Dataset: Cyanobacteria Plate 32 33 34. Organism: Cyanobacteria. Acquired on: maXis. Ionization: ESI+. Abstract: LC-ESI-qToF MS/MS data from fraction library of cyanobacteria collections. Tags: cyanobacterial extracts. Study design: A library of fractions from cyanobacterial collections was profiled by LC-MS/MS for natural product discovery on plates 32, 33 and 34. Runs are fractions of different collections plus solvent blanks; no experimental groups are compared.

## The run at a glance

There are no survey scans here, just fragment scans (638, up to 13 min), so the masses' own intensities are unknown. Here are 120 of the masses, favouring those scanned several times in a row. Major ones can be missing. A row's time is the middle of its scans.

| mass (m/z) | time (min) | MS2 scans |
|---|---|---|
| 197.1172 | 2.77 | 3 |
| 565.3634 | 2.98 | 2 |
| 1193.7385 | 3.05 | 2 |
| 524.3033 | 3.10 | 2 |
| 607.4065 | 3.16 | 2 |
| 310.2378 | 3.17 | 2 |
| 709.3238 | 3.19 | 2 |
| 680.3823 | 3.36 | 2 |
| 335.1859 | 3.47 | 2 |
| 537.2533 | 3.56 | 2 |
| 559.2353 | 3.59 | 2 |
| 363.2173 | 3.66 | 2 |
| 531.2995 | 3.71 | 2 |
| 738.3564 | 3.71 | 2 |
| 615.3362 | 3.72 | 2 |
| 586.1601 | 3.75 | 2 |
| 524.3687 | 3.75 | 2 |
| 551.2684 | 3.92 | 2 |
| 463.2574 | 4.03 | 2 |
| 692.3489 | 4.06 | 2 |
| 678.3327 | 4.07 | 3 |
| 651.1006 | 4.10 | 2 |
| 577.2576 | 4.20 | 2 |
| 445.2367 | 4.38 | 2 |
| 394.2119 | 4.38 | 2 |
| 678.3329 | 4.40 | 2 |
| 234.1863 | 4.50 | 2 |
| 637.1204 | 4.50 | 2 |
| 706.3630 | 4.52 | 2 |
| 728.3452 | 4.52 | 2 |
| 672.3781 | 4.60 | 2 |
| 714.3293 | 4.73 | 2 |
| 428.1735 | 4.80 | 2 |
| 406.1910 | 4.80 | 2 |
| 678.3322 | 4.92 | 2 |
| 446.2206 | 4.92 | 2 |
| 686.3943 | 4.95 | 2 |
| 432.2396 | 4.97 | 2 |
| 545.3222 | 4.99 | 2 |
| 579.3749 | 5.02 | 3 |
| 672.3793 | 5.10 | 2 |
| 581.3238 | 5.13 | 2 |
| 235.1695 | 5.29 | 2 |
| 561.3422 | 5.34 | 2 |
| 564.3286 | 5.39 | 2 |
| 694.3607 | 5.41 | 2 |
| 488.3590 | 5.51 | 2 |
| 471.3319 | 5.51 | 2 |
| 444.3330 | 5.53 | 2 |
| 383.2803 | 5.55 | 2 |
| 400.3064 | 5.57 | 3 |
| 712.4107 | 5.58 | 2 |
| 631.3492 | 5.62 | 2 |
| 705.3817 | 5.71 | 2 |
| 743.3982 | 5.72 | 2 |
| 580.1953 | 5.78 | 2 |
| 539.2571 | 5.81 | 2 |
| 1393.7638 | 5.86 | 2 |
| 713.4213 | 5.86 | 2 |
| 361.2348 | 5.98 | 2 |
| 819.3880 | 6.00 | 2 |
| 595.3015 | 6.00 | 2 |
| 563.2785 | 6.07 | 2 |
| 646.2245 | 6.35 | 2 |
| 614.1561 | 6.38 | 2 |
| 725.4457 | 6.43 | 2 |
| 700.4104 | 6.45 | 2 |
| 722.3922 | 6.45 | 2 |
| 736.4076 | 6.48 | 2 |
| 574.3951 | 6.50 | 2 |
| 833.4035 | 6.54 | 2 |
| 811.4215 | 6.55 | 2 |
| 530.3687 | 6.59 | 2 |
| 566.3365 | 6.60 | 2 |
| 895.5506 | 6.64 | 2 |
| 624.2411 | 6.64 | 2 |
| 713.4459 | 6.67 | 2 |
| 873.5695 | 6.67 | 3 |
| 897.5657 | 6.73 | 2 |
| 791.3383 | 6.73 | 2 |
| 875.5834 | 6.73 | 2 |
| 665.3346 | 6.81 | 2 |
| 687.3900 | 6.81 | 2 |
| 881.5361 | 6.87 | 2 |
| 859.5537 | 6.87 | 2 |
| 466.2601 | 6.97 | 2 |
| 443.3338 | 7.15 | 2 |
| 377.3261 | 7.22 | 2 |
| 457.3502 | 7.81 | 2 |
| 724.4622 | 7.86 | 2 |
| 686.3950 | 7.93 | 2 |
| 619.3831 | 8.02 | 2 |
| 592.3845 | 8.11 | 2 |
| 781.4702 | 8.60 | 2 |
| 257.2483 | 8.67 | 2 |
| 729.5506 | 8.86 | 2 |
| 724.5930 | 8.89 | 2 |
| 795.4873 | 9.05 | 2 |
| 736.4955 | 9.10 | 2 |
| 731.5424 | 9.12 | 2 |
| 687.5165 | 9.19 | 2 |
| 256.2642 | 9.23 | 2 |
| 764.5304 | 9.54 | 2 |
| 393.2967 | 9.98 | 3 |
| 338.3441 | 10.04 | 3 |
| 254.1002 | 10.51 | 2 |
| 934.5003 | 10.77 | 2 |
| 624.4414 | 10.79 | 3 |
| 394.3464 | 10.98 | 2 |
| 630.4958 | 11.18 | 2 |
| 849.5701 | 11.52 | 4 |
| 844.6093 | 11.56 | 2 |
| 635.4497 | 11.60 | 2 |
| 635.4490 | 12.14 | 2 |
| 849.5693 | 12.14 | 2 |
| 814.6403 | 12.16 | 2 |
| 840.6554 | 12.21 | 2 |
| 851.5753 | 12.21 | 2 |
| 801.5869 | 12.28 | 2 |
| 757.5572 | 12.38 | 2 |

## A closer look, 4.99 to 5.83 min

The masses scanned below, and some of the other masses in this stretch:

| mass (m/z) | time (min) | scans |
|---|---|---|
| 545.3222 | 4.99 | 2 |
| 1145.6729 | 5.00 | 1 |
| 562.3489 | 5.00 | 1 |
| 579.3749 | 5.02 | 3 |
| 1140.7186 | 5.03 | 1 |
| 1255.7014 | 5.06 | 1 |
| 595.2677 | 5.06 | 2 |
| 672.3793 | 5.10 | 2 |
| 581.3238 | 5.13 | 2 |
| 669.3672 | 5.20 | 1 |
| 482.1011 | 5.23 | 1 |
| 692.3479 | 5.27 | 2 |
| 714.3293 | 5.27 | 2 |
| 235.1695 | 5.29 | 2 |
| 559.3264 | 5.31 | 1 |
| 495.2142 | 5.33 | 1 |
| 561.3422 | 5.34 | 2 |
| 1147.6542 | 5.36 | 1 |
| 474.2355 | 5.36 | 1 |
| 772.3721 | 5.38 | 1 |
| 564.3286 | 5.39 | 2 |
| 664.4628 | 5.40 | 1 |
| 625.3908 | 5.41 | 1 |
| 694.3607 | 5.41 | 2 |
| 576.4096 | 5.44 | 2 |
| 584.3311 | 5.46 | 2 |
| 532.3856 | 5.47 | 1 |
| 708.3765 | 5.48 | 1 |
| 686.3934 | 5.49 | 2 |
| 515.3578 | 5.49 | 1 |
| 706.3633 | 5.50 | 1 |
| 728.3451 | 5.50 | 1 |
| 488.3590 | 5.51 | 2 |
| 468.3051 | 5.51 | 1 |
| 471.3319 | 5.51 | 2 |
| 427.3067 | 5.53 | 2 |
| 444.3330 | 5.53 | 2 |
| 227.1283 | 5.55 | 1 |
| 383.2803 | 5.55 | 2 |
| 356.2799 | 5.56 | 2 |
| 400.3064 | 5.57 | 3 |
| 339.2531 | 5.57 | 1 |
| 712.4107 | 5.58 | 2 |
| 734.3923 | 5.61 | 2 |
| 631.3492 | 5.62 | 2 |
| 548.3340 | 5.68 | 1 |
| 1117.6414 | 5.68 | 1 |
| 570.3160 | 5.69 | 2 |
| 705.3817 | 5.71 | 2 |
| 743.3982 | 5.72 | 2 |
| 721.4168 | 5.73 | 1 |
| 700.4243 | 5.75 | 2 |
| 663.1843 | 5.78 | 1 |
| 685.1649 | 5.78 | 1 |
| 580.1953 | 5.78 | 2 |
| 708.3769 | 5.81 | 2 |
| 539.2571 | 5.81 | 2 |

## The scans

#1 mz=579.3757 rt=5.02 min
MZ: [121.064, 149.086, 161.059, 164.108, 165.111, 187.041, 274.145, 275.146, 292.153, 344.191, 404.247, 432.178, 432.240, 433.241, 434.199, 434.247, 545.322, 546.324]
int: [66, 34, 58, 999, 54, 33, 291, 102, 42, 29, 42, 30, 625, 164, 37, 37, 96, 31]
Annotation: Ion formula probably C30H51N4O7+.
Peak assignments: 121.064 C8H9O+; 164.108 C10H14NO+; 274.145 C16H20NO3+; 292.153 C16H22NO4+

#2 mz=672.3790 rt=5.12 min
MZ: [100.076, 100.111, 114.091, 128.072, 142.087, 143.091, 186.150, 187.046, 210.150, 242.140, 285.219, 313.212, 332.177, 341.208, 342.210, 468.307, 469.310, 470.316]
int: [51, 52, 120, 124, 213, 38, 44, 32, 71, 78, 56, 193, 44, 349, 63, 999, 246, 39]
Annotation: Fragments with one fitting formula: 142.087 C7H12NO2+, 128.072 C6H10NO2+, 100.111 C6H14N+.

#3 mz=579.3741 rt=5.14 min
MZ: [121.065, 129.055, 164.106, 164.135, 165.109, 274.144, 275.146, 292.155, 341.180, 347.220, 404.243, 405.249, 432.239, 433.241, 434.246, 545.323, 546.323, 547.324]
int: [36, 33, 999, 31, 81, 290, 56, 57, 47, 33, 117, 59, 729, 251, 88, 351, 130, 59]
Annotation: Ion formula probably C30H51N4O7+.
Peak assignments: 164.106 C10H14NO+; 274.144 C16H20NO3+; 292.155 C16H22NO4+; 341.180 C15H25N4O5+; 404.243 C23H34NO5+ (C7H17N3O2 lost); 405.249 C21H33N4O4+ (C9H18O3 lost); 432.239 C24H34NO6+ (C6H17N3O lost)

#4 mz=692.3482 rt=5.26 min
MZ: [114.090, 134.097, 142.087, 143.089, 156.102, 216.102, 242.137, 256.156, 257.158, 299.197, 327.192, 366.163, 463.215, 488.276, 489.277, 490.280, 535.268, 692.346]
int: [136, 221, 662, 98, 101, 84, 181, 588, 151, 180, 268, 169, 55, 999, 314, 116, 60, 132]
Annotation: Fragments with one fitting formula: 156.102 C8H14NO2+, 142.087 C7H12NO2+, 134.097 C9H12N+.

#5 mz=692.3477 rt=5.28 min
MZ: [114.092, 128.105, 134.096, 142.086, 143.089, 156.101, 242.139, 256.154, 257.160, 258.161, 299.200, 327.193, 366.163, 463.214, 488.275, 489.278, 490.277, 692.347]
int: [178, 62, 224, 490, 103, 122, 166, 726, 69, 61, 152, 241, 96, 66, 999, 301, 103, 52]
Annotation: Fragments with one fitting formula: 134.096 C9H12N+, 114.092 C6H12NO+.

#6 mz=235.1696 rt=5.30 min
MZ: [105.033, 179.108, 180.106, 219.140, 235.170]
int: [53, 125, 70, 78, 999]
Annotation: Ion formula C15H23O2+; adduct and structure open.

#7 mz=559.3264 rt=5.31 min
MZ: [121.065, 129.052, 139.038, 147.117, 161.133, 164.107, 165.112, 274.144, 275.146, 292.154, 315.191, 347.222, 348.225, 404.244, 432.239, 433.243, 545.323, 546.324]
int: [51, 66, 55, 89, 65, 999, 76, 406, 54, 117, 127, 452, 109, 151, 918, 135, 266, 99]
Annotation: Fragments with one fitting formula: 161.133 C12H17+, 147.117 C11H15+.

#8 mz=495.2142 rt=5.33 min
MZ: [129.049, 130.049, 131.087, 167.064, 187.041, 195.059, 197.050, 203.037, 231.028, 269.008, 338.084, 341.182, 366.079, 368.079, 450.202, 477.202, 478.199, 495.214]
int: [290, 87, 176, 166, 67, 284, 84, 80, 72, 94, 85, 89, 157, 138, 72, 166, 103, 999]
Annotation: Neutral losses: H2O to 477.202. Fragments with one fitting formula: 131.087 C10H11+.

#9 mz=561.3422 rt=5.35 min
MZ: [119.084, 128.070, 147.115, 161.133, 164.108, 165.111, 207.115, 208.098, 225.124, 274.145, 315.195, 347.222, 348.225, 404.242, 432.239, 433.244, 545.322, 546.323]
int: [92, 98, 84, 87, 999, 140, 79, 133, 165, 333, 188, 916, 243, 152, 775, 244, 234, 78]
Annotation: Fragments with one fitting formula: 164.108 C10H14NO+, 161.133 C12H17+.

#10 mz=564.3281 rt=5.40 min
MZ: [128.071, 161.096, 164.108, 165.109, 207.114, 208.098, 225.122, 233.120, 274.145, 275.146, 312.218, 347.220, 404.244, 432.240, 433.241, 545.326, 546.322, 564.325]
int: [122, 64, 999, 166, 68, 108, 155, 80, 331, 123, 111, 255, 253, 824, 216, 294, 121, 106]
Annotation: Fragments with one fitting formula: 164.108 C10H14NO+, 128.071 C6H10NO2+.

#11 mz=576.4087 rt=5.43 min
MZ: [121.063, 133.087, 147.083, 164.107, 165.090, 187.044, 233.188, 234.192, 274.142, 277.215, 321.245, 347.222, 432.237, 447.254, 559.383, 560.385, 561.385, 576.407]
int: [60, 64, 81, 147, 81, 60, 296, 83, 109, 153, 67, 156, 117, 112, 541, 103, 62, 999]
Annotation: Ion formula C30H58NO9+; adduct and structure open. Class: Benzene and substituted derivatives. A better scan would help confirm this.
Peak assignments: 164.107 C10H14NO+; 187.044 C4H11O8+; 274.142 C16H20NO3+; 277.215 C18H29O2+; 432.237 C21H36O9+•; 559.383 C30H55O9+ (NH3 lost); 576.407 C30H58NO9+ precursor

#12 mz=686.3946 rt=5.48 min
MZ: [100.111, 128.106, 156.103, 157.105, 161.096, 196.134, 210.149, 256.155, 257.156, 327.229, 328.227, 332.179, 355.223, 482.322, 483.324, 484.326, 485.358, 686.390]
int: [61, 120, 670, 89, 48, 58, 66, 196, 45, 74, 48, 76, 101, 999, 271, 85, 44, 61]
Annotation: Fragments with one fitting formula: 156.103 C8H14NO2+, 100.111 C6H14N+.

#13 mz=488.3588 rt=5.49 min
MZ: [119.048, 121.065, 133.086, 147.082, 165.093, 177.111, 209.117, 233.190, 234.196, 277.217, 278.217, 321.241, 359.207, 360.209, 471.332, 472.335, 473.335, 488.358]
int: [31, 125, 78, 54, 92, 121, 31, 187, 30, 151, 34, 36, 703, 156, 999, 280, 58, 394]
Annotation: [M+NH4]+ of C26H46O7, probably CC(C)(C)CC(C)(C)c1ccc(OCCOCCOCCOCCOCCOCCO)cc1. Class: Benzene and substituted derivatives.
Peak assignments: 121.065 C8H9O+; 233.190 C16H25O+ (*CCOc1ccc(C(C)(C)CC(C)(C)C)cc1); 359.207 C18H31O7+ (*c1ccc(OCCOCCOCCOCCOCCOCCO)cc1); 471.332 C26H47O7+ (NH3 lost); 488.358 C26H50NO7+ precursor
Structure candidates for C26H46O7 [M+NH4]+, most likely first: CC(C)(C)CC(C)(C)c1ccc(OCCOCCOCCOCCOCCOCCO)cc1: 0.76; not listed: 0.24

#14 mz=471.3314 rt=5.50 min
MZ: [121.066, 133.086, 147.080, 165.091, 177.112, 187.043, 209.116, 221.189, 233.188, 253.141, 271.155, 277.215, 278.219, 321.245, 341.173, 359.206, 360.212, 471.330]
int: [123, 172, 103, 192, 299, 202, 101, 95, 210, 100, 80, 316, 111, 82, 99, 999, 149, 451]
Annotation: Appears at about the same time as scan 13, and together they fit one molecule, C26H46O7, as [M+NH4]+ there and [M+H]+ here. Tentatively CC(C)(C)CC(C)(C)c1ccc(OCCOCCOCCOCCOCCOCCO)cc1 (C26H46O7, [M+H]+). Class: Benzene and substituted derivatives.
Peak assignments: 121.066 C8H9O+; 147.080 C10H11O+; 165.091 C10H13O2+; 221.189 C15H25O+; 233.188 C16H25O+; 271.155 C14H23O5+; 277.215 C18H29O2+ (C8H18O5 lost); 359.206 C18H31O7+ (C8H16 lost); 471.330 C26H47O7+ precursor
Structure candidates for C26H46O7 [M+H]+, most likely first: CC(C)(C)CC(C)(C)c1ccc(OCCOCCOCCOCCOCCOCCO)cc1: 0.59; not listed: 0.41

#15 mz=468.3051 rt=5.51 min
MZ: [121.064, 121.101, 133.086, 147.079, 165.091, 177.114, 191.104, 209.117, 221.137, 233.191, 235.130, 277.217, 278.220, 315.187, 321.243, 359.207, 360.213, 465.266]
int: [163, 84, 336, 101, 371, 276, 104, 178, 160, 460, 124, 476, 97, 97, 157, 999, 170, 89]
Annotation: Fragments with one fitting formula: 121.101 C9H13+.

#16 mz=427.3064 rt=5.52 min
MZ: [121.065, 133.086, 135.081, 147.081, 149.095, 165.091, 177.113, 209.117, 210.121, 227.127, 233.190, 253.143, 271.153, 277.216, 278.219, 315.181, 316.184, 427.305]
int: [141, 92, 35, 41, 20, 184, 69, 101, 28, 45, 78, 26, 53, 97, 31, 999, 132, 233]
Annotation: [M+H]+ of C24H42O6, probably CC(C)(C)CC(C)(C)c1ccc(OCCOCCOCCOCCOCCO)cc1. Class: Benzene and substituted derivatives.
Peak assignments: 121.065 C8H9O+; 147.081 C10H11O+; 165.091 C10H13O2+; 209.117 C12H17O3+; 227.127 C12H19O4+; 233.190 C16H25O+ (*CCOc1ccc(C(C)(C)CC(C)(C)C)cc1); 271.153 C14H23O5+ (C10H20O lost); 277.216 C18H29O2+ (*CCOCCOc1ccc(C(C)(C)CC(C)(C)C)cc1); 315.181 C16H27O6+ (*c1ccc(OCCOCCOCCOCCOCCO)cc1); 427.305 C24H43O6+ precursor
Structure candidates for C24H42O6 [M+H]+, most likely first: CC(C)(C)CC(C)(C)c1ccc(OCCOCCOCCOCCOCCO)cc1: 0.73; not listed: 0.27

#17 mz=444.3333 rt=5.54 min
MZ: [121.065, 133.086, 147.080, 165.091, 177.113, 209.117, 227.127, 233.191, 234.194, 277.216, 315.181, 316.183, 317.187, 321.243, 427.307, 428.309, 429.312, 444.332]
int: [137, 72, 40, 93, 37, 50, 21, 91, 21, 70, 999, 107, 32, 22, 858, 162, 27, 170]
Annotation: Appears at about the same time as scan 16, and together they fit one molecule, C24H42O6, as [M+H]+ there and [M+NH4]+ here. [M+NH4]+ of C24H42O6, probably CC(C)(C)CC(C)(C)c1ccc(OCCOCCOCCOCCOCCO)cc1. Class: Benzene and substituted derivatives.
Peak assignments: 121.065 C8H9O+; 165.091 C10H13O2+; 209.117 C12H17O3+; 233.191 C16H25O+ (*CCOc1ccc(C(C)(C)CC(C)(C)C)cc1); 315.181 C16H27O6+ (*c1ccc(OCCOCCOCCOCCOCCO)cc1); 427.307 C24H43O6+ (NH3 lost); 444.332 C24H46NO6+ precursor
Structure candidates for C24H42O6 [M+NH4]+, most likely first: CC(C)(C)CC(C)(C)c1ccc(OCCOCCOCCOCCOCCO)cc1: 0.75; CCCCCC(C)(C)c1ccc(OCCOCCOCCOCCOCCO)cc1: 0.05; not listed: 0.20

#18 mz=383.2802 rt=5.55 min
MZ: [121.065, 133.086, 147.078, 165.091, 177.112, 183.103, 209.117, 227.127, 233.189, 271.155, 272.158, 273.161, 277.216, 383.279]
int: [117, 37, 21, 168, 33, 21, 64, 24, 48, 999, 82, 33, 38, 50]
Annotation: [M+H]+ of C22H38O5, probably Triton X-45(n=4), CC(C)(C)CC(C)(C)c1ccc(OCCOCCOCCOCCO)cc1.
Peak assignments: 121.065 C8H9O+; 165.091 C10H13O2+; 209.117 C12H17O3+ (C10H22O2 lost); 233.189 C16H25O+ (*CCOc1ccc(C(C)(C)CC(C)(C)C)cc1); 271.155 C14H23O5+ (*c1ccc(OCCOCCOCCOCCO)cc1); 383.279 C22H39O5+ precursor
Structure candidates for C22H38O5 [M+H]+, most likely first: Triton X-45(n=4), CC(C)(C)CC(C)(C)c1ccc(OCCOCCOCCOCCO)cc1: 0.72; not listed: 0.28

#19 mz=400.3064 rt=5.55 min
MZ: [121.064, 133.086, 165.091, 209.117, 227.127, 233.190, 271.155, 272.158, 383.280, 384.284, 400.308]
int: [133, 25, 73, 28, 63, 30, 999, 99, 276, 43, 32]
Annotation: Appears at about the same time as scan 18, and together they fit one molecule, C22H38O5, as [M+H]+ there and [M+NH4]+ here. Tentatively Triton X-45(n=4), CC(C)(C)CC(C)(C)c1ccc(OCCOCCOCCOCCO)cc1 (C22H38O5, [M+NH4]+). Class: Benzene and substituted derivatives.
Peak assignments: 121.064 C8H9O+; 165.091 C10H13O2+; 227.127 C12H19O4+ (C10H23NO lost); 271.155 C14H23O5+ (C8H19N lost); 383.280 C22H39O5+ (NH3 lost); 400.308 C22H42NO5+ precursor
Structure candidates for C22H38O5 [M+NH4]+, most likely first: Triton X-45(n=4), CC(C)(C)CC(C)(C)c1ccc(OCCOCCOCCOCCO)cc1: 0.68; CCCCCC(C)(C)c1ccc(OCCOCCOCCOCCO)cc1: 0.03; not listed: 0.29

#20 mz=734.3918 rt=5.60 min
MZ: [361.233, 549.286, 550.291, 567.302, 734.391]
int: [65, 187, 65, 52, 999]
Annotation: Ion formula probably C43H52N5O6+.
Peak assignments: 361.233 C17H33N2O6+; 549.286 C34H37N4O3+ (C9H15NO3 lost); 567.302 C39H39N2O2+ (C4H13N3O4 lost); 734.391 C43H52N5O6+ precursor

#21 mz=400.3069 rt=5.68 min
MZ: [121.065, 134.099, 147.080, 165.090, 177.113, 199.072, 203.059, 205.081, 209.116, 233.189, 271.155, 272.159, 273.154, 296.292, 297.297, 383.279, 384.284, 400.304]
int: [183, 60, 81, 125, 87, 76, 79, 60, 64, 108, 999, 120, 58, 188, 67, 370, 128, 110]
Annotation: Comes out with scan 18, and the two masses fit one molecule, C22H38O5, as [M+H]+ there and [M+NH4]+ here. Tentatively Triton X-45(n=4), CC(C)(C)CC(C)(C)c1ccc(OCCOCCOCCOCCO)cc1 (C22H38O5, [M+NH4]+). Class: Benzene and substituted derivatives.
Peak assignments: 121.065 C8H9O+; 147.080 C10H11O+; 165.090 C10H13O2+; 209.116 C12H17O3+; 271.155 C14H23O5+ (C8H19N lost); 383.279 C22H39O5+ (NH3 lost); 400.304 C22H42NO5+ precursor
Structure candidates for C22H38O5 [M+NH4]+, most likely first: Triton X-45(n=4), CC(C)(C)CC(C)(C)c1ccc(OCCOCCOCCOCCO)cc1: 0.64; CCCCCC(C)(C)c1ccc(OCCOCCOCCOCCO)cc1: 0.03; not listed: 0.33

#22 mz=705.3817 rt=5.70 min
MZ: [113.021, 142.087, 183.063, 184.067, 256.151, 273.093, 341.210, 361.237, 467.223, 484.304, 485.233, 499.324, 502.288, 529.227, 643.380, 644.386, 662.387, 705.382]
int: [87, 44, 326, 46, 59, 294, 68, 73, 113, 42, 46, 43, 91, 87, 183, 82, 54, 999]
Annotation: Ion formula probably C36H58NaO12+.
Peak assignments: 113.021 C3H6NaO3+; 183.063 C7H12NaO4+; 361.237 C22H33O4+; 467.223 C22H36NaO9+; 485.233 C22H38NaO10+; 502.288 C27H43NaO7+•; 643.380 C35H56NaO9+ (CH2O3 lost); 705.382 C36H58NaO12+ precursor

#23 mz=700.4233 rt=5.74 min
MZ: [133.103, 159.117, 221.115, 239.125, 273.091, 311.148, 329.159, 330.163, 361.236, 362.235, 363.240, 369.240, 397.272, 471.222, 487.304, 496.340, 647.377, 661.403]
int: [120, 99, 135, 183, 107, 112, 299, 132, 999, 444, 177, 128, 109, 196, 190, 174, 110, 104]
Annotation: Fragments with one fitting formula: 159.117 C12H15+.

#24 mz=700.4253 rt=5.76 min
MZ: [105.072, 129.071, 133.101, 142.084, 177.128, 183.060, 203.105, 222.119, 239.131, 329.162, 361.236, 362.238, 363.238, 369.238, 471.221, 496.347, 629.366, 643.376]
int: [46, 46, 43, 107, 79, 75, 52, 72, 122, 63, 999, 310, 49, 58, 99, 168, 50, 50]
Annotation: Not annotated.

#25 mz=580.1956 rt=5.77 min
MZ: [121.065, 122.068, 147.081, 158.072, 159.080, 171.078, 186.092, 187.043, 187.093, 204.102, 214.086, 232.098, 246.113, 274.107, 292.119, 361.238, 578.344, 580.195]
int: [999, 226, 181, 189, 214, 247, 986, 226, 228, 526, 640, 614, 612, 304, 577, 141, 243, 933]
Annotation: Fragments with one fitting formula: 121.065 C8H9O+.

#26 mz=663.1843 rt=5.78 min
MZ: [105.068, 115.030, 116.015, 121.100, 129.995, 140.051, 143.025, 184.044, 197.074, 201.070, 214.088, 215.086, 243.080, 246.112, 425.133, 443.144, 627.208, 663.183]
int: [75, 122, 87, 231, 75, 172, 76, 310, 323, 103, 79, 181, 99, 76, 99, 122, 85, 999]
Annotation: Likely formula C28H40Cl2N4O6S2 ([M+H]+, ion C28H41Cl2N4O6S2+). Class: Peptidomimetics.
Peak assignments: 121.100 C9H13+; 129.995 C4H4NO2S+; 214.088 C7H18Cl2N3+; 246.112 C14H16NO3+; 627.208 C28H40ClN4O6S2+ (HCl lost); 663.183 C28H41Cl2N4O6S2+ precursor
Structure candidates for C28H40Cl2N4O6S2 [M+H]+, most likely first: CC(C)C1OC(=O)C(C)(C)C(CCCC(C)(Cl)Cl)OC(=O)c2csc(n2)C(C(C)C)NC(=O)CNC(=O)C2CSC1=N2 (in silico): 0.11; not listed: 0.89

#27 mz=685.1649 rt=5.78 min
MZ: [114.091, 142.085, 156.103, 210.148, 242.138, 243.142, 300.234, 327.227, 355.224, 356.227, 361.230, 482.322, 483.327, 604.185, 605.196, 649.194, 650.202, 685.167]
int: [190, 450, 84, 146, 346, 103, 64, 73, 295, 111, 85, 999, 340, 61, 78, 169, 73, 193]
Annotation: Appears at about the same time as scan 26, and together they fit one molecule, C28H40Cl2N4O6S2, as [M+H]+ there and [M+Na]+ here. So this ion is probably C28H40Cl2N4NaO6S2+.

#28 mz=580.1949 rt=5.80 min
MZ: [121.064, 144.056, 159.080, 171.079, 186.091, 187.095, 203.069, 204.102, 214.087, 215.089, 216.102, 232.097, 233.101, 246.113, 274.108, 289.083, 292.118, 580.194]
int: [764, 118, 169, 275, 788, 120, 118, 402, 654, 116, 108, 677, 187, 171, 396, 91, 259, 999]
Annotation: Not annotated.

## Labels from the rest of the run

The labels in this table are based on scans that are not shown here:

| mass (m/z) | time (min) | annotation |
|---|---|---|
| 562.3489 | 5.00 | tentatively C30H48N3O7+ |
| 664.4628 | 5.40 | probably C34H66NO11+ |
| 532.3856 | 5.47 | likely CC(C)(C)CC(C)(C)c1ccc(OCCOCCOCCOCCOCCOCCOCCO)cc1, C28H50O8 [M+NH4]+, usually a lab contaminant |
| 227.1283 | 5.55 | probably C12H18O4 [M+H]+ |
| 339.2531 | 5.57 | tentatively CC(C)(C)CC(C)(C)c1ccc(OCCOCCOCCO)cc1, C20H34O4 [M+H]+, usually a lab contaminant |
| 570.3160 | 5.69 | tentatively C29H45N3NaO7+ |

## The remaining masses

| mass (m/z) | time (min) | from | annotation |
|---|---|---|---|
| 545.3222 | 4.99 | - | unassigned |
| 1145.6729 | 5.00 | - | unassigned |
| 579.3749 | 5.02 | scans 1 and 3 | tentatively C30H51N4O7+ |
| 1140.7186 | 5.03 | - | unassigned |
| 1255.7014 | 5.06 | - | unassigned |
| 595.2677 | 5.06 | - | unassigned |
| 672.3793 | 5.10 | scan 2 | unassigned |
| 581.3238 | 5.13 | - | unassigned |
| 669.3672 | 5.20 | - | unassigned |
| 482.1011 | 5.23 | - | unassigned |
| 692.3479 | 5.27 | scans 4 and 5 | unassigned |
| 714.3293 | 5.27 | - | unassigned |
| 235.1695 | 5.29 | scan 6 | probably C15H23O2+ |
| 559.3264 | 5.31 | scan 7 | unassigned |
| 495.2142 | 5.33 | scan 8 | unassigned |
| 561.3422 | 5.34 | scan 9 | unassigned |
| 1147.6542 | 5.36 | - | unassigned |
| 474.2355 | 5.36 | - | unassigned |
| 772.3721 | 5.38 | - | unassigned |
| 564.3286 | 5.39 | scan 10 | unassigned |
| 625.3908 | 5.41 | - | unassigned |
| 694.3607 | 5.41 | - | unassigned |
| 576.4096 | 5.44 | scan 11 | probably C30H58NO9+, in a PEG-type series, so probably a contaminant |
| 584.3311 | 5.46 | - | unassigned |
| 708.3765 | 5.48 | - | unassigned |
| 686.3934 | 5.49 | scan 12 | unassigned |
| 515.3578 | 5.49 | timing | probably [M+H]+ of the molecule that gives 532.3856 (C28H50O8), usually a lab contaminant |
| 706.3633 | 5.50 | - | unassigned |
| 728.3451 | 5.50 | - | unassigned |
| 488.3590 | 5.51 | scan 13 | likely CC(C)(C)CC(C)(C)c1ccc(OCCOCCOCCOCCOCCOCCO)cc1, C26H46O7 [M+NH4]+, usually a lab contaminant |
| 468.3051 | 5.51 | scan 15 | unassigned |
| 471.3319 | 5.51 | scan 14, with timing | probably [M+H]+ of the molecule that gives 488.3590 (C26H46O7), usually a lab contaminant |
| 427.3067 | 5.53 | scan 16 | likely CC(C)(C)CC(C)(C)c1ccc(OCCOCCOCCOCCOCCO)cc1, C24H42O6 [M+H]+, usually a lab contaminant |
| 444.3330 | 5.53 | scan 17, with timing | probably [M+NH4]+ of the molecule that gives 427.3067 (likely CC(C)(C)CC(C)(C)c1ccc(OCCOCCOCCOCCOCCO)cc1), usually a lab contaminant |
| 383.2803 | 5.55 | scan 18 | likely Triton X-45(n=4), C22H38O5 [M+H]+, usually a lab contaminant |
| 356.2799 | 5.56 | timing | probably [M+NH4]+ of the molecule that gives 339.2531 (tentatively CC(C)(C)CC(C)(C)c1ccc(OCCOCCOCCO)cc1), usually a lab contaminant |
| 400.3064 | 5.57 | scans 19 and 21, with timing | probably [M+NH4]+ of the molecule that gives 383.2803 (likely Triton X-45(n=4)), usually a lab contaminant |
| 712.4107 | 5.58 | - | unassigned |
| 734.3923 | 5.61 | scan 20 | tentatively C43H52N5O6+ |
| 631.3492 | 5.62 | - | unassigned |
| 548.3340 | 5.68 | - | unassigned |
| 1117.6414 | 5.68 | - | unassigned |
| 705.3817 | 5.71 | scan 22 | tentatively C36H58NaO12+ |
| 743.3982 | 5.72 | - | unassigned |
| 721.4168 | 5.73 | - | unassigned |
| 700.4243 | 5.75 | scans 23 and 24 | unassigned |
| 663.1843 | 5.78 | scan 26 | probably C28H40Cl2N4O6S2 [M+H]+ |
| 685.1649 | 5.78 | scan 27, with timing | probably [M+Na]+ of the molecule that gives 663.1843 (C28H40Cl2N4O6S2) |
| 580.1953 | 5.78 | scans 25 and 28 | unassigned |
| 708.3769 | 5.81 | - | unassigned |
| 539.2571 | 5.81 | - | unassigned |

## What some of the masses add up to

- At 5.47 min, 2 masses probably come from one molecule, likely CC(C)(C)CC(C)(C)c1ccc(OCCOCCOCCOCCOCCOCCOCCO)cc1 (C28H50O8), usually a lab contaminant: 532.3856 [M+NH4]+ and 515.3578 [M+H]+.
- At 5.51 min, 2 masses probably come from one molecule, likely CC(C)(C)CC(C)(C)c1ccc(OCCOCCOCCOCCOCCOCCO)cc1 (C26H46O7), usually a lab contaminant: 488.3590 [M+NH4]+ and 471.3319 [M+H]+.
- At 5.53 min, 2 masses probably come from one molecule, likely CC(C)(C)CC(C)(C)c1ccc(OCCOCCOCCOCCOCCO)cc1 (C24H42O6), usually a lab contaminant: 427.3067 [M+H]+ and 444.3330 [M+NH4]+.
- At 5.55 min, 2 masses probably come from one molecule, likely Triton X-45(n=4) (C22H38O5), usually a lab contaminant: 383.2803 [M+H]+ and 400.3064 [M+NH4]+.
- At 5.57 min, 2 masses probably come from one molecule, tentatively CC(C)(C)CC(C)(C)c1ccc(OCCOCCOCCO)cc1 (C20H34O4), usually a lab contaminant: 339.2531 [M+H]+ and 356.2799 [M+NH4]+.
- At 5.78 min, 2 masses probably come from one molecule, C28H40Cl2N4O6S2: 663.1843 [M+H]+ and 685.1649 [M+Na]+.